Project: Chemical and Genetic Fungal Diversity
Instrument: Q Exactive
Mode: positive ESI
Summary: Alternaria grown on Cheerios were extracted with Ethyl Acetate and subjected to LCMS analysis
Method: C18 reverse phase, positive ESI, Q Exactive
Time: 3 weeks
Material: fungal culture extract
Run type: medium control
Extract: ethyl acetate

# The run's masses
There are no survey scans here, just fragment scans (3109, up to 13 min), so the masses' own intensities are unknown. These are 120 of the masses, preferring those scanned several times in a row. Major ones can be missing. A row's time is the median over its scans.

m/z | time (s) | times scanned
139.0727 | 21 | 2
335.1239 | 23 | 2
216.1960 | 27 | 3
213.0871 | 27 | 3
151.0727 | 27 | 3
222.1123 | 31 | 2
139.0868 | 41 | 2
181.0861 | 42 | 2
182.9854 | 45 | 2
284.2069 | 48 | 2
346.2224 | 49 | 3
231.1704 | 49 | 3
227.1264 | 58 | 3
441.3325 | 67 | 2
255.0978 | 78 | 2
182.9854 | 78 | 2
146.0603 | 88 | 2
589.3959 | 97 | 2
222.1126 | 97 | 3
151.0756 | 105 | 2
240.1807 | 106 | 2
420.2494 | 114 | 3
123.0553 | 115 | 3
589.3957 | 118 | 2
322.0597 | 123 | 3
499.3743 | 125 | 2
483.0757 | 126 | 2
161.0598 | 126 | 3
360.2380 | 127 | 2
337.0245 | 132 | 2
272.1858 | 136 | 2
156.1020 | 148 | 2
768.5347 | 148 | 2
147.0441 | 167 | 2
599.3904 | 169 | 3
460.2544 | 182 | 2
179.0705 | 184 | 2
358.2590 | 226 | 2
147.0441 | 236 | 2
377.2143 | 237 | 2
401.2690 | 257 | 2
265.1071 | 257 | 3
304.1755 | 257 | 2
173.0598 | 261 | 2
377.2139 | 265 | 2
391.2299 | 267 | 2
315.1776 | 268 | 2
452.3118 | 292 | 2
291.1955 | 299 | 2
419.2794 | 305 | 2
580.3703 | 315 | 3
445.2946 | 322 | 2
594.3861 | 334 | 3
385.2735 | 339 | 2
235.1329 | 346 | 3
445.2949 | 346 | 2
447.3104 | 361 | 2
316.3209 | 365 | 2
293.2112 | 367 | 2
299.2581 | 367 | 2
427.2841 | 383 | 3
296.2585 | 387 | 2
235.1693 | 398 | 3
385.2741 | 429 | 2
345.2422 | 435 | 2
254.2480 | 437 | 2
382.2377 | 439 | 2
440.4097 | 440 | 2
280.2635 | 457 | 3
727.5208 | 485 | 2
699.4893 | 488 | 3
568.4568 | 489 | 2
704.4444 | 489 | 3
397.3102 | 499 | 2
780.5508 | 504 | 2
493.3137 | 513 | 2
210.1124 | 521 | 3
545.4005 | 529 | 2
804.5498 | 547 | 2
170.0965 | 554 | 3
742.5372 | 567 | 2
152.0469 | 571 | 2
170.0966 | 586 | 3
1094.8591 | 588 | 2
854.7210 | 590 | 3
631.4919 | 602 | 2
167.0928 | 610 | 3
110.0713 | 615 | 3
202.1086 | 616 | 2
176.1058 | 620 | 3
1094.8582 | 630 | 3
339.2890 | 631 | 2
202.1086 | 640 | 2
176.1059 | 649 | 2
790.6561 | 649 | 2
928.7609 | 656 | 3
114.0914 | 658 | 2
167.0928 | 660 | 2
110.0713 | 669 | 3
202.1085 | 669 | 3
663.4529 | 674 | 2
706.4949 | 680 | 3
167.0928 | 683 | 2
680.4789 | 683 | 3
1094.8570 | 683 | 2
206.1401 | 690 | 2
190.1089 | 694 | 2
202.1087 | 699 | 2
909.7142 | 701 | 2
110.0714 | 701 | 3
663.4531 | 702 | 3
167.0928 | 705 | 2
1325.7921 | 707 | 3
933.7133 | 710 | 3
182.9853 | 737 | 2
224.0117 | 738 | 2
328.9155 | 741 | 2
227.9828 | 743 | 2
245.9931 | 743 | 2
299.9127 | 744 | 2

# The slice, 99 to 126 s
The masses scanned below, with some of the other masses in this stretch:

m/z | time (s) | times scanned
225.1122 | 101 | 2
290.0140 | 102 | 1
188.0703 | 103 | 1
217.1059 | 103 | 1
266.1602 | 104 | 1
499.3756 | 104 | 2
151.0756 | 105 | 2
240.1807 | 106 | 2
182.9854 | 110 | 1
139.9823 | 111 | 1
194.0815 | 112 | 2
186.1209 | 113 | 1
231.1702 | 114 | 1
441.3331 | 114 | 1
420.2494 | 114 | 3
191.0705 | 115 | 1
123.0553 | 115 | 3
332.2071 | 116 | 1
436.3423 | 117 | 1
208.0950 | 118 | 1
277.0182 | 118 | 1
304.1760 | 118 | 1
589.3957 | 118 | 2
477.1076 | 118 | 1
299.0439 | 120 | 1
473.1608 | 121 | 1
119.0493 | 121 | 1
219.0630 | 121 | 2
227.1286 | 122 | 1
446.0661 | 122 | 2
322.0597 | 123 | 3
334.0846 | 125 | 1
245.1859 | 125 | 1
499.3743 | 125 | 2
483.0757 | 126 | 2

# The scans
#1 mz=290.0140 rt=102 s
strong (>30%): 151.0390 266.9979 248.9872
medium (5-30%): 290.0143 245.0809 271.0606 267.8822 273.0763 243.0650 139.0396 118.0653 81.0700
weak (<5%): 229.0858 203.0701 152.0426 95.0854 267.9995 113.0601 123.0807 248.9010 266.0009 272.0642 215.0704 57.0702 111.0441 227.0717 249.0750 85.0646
Fragments with one fitting formula: 81.0700 C6H9+.

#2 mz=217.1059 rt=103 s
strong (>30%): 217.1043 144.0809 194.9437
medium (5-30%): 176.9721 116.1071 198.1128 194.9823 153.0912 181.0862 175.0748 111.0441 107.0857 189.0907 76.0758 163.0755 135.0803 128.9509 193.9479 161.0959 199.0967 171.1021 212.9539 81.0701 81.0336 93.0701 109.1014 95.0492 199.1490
Fragments with one fitting formula: 171.1021 C9H15O3+, 153.0912 C9H13O2+, 111.0441 C6H7O2+, 109.1014 C8H13+, 107.0857 C8H11+, 95.0492 C6H7O+, 93.0701 C7H9+, 81.0701 C6H9+, 81.0336 C5H5O+, 76.0758 C3H10NO+.

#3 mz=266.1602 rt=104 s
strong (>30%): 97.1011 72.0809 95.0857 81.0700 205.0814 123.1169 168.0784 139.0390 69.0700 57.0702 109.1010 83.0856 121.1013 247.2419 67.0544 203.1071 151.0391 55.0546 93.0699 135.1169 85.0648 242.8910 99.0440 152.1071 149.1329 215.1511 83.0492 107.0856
Fragments with one fitting formula: 97.1011 C7H13+, 85.0648 C5H9O+, 83.0856 C6H11+, 72.0809 C4H10N+, 69.0700 C5H9+, 57.0702 C4H9+, 55.0546 C4H7+. Tentative formulas, best first: C11H24NO6+, score 0.35.

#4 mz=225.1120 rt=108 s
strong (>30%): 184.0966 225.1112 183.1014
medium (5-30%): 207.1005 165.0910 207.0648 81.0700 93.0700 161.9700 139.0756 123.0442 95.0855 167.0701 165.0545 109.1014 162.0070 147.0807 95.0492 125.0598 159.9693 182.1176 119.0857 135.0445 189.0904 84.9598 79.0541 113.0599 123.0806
C12H17O4+; most likely C12H16O4 as [M+H]+. No structure assigned.
Fragment ions:
- 79.0541 C6H7+
- 81.0700 C6H9+
- 93.0700 C7H9+
- 95.0492 C6H7O+
- 95.0855 C7H11+
- 109.1014 C8H13+
- 113.0599 C6H9O2+
- 119.0857 C9H11+
- 123.0442 C7H7O2+
- 123.0806 C8H11O+
- 125.0598 C7H9O2+
- 135.0445 C8H7O2+ (loss of C4H10O2)
- 139.0756 C8H11O2+ (loss of C4H6O2)
- 147.0807 C10H11O+ (loss of C2H6O3)
- 165.0545 C9H9O3+ (loss of C3H8O)
- 165.0910 C10H13O2+ (loss of C2H4O2)
- 167.0701 C9H11O3+ (loss of C3H6O)
- 183.1014 C10H15O3+ (loss of C2H2O)
- 189.0904 C12H13O2+ (loss of 2 H2O)
- 225.1112 precursor

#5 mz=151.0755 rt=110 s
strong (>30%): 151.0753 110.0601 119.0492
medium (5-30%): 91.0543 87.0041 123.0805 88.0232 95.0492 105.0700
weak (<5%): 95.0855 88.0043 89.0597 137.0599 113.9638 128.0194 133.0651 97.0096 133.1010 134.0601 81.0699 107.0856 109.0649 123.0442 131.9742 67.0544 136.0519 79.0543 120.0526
Ion formula C9H11O2+; adduct and structure open.
Fragment ions:
- 67.0544 C5H7+ (loss of C4H4O2)
- 79.0543 C6H7+ (loss of C3H4O2)
- 81.0699 C6H9+ (loss of C3H2O2)
- 91.0543 C7H7+ (loss of C2H4O2)
- 95.0492 C6H7O+ (loss of C3H4O)
- 95.0855 C7H11+ (loss of C2O2)
- 105.0700 C8H9+ (loss of CH2O2)
- 107.0856 C8H11+ (loss of CO2)
- 109.0649 C7H9O+ (loss of C2H2O)
- 119.0492 C8H7O+ (loss of CH4O)
- 123.0442 C7H7O2+ (loss of C2H4)
- 123.0805 C8H11O+ (loss of CO)
- 133.0651 C9H9O+ (loss of H2O)
- 137.0599 C8H9O2+ (loss of CH2)
- 151.0753 precursor
Chance of each structure:
- 0.08 2-Methoxy-4-vinylphenol, C=Cc1ccc(O)c(OC)c1 as [M+H]+
- 0.05 4-(1-hydroxyethyl)-2-methoxyphenol, COc1cc(C(C)O)ccc1O as [M+H-H2O]+
- 0.87 none of these

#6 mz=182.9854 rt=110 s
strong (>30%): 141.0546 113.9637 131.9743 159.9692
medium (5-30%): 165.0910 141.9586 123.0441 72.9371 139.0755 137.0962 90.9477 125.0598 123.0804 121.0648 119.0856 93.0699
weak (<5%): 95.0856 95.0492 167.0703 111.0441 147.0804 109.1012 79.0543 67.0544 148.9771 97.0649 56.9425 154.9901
Reads as iron adduct ion (FeC5H7N2O2+).

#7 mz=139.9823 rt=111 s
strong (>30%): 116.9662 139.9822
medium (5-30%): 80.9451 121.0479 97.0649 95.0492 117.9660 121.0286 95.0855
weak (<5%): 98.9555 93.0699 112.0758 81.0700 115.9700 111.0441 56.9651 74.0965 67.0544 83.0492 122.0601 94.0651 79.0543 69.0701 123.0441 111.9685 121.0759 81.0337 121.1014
Unassigned.

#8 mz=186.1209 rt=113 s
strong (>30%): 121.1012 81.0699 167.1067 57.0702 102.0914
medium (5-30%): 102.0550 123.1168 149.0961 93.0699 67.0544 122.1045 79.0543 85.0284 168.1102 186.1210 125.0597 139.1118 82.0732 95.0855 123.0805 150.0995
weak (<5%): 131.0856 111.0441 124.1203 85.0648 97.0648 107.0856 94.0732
C10H17O3+; most likely C10H16O3 as [M+H]+. No structure assigned. What was isolated is the M+1 isotope of that ion.

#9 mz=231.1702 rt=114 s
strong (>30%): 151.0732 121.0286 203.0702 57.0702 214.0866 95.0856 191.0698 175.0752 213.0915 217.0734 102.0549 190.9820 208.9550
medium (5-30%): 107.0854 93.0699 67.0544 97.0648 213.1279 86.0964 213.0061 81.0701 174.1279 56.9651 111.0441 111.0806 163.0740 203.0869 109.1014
Tentative composition C11H23N2O3+. A better scan would help confirm this.

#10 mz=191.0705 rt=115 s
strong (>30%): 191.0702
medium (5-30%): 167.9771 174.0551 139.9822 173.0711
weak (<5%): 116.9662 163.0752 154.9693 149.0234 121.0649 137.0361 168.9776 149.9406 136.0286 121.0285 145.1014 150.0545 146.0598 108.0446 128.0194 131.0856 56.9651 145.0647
Tentative composition C11H11O3+. A better scan would help confirm this.

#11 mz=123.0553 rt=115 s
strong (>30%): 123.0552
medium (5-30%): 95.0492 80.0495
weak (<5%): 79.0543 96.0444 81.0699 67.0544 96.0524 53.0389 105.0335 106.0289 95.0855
Ion formula C6H7N2O+; adduct and structure open.

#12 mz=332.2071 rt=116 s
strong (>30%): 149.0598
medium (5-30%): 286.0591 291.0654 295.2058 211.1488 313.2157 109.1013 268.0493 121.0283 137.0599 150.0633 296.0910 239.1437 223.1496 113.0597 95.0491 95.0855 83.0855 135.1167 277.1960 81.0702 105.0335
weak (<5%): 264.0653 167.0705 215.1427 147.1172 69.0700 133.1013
Tentative composition C16H30NO6+. A better scan would help confirm this.
Fragment ions:
- 81.0702 C6H9+
- 83.0855 C6H11+
- 95.0491 C6H7O+
- 95.0855 C7H11+
- 105.0335 C7H5O+
- 109.1013 C8H13+
- 113.0597 C6H9O2+
- 121.0283 C7H5O2+
- 135.1167 C10H15+
- 137.0599 C8H9O2+
- 149.0598 C9H9O2+
- 167.0705 C9H11O3+

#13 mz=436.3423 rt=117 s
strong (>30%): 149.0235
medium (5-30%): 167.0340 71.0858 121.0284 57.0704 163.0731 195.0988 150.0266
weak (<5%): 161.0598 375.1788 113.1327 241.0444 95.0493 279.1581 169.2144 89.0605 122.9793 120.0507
C26H46NO4+; most likely C26H42O4 as [M+NH4]+. No structure assigned.
Fragment ions:
- 57.0704 C4H9+
- 71.0858 C5H11+
- 121.0284 C7H5O2+
- 149.0235 C8H5O3+
- 167.0340 C8H7O4+
Chance of each structure for C26H42O4 [M+NH4]+:
- 0.11 Dinonyl phthalate, CCCCCCCCCOC(=O)c1ccccc1C(=O)OCCCCCCCCC
- 0.05 Octyl decyl phthalate, CCCCCCCCCCOC(=O)c1ccccc1C(=O)OCCCCCCCC
- 0.04 1-O-heptyl 2-O-undecyl benzene-1,2-dicarboxylate, CCCCCCCCCCCOC(=O)c1ccccc1C(=O)OCCCCCCC
- 0.03 bis(2-ethylheptyl) benzene-1,2-dicarboxylate, CCCCCC(CC)COC(=O)c1ccccc1C(=O)OCC(CC)CCCCC
- 0.77 none of these

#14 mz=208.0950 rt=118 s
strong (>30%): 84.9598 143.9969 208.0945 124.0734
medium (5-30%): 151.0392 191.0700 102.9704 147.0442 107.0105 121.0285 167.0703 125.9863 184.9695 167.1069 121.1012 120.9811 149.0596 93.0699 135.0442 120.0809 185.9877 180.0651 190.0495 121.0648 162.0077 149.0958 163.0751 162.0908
Tentative composition C9H15NNaO3+. Another ion of the same compound would help confirm this.

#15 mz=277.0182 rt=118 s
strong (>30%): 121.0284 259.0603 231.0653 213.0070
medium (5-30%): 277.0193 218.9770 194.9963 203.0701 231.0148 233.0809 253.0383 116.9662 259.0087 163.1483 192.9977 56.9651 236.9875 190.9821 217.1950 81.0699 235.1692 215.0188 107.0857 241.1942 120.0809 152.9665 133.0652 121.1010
Not annotated.

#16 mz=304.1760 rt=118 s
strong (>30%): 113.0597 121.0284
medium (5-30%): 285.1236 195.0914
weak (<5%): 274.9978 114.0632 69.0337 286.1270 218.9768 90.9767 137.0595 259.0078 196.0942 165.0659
[M+NH4]+ of C14H22O6, probably C=C(C)C(=O)OCCOCCOCCOC(=O)C(=C)C. A better scan would help confirm this.
Fragment ions:
- 113.0597 C6H9O2+ from *CCOC(=O)C(=C)C
- 121.0284 C7H5O2+
Chance of each structure for C14H22O6 [M+NH4]+:
- 0.72 C=C(C)C(=O)OCCOCCOCCOC(=O)C(=C)C
- 0.28 none of these

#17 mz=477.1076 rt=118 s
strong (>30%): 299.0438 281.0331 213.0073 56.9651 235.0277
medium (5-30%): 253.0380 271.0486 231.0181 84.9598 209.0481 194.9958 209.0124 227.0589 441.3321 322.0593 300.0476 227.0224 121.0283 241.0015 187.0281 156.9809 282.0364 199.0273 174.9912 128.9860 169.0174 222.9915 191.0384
Likely metal adduct ion.

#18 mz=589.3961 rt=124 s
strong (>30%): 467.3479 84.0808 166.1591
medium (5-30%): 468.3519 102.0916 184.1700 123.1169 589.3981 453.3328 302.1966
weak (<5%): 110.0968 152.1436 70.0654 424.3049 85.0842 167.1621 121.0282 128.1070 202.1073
Fragments with one fitting formula: 166.1591 C11H20N+, 123.1169 C9H15+, 102.0916 C5H12NO+, 84.0808 C5H10N+. Often a marker: 84.0808 (lysine or pipecolate immonium); isomers are possible. Tentative formulas, best first: C32H53N4O6+, score 0.49.

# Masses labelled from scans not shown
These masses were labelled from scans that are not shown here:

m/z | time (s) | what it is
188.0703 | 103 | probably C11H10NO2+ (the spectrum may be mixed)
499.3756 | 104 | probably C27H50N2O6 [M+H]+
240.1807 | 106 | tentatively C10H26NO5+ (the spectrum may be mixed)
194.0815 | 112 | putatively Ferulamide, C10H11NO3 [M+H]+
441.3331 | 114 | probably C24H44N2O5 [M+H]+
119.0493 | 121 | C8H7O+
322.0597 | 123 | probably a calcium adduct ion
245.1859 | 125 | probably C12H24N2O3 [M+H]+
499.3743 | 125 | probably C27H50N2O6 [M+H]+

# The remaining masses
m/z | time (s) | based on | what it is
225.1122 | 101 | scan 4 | probably C12H16O4 [M+H]+
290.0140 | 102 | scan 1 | unassigned
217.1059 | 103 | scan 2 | unassigned
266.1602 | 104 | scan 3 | unassigned
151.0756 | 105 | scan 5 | C9H11O2+
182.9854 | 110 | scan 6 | probably an iron adduct ion
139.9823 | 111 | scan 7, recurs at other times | unassigned (perhaps background, or a peak's tail)
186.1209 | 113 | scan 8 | perhaps an isotope peak of C10H17O3+
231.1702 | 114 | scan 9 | tentatively C11H23N2O3+
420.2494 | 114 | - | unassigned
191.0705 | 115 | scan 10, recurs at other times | tentatively C11H11O3+ (perhaps background, or a peak's tail)
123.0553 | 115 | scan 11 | probably C6H7N2O+
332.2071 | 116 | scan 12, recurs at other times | tentatively C16H30NO6+ (perhaps background, or a peak's tail)
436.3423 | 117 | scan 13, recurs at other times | probably C26H42O4 [M+NH4]+ (perhaps background, or a peak's tail)
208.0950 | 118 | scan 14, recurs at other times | tentatively C9H15NNaO3+ (perhaps background, or a peak's tail)
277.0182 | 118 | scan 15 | unassigned
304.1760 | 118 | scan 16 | likely C=C(C)C(=O)OCCOCCOCCOC(=O)C(=C)C, C14H22O6 [M+NH4]+, usually a lab contaminant
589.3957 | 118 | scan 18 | unassigned
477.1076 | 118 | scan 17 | probably a metal adduct ion
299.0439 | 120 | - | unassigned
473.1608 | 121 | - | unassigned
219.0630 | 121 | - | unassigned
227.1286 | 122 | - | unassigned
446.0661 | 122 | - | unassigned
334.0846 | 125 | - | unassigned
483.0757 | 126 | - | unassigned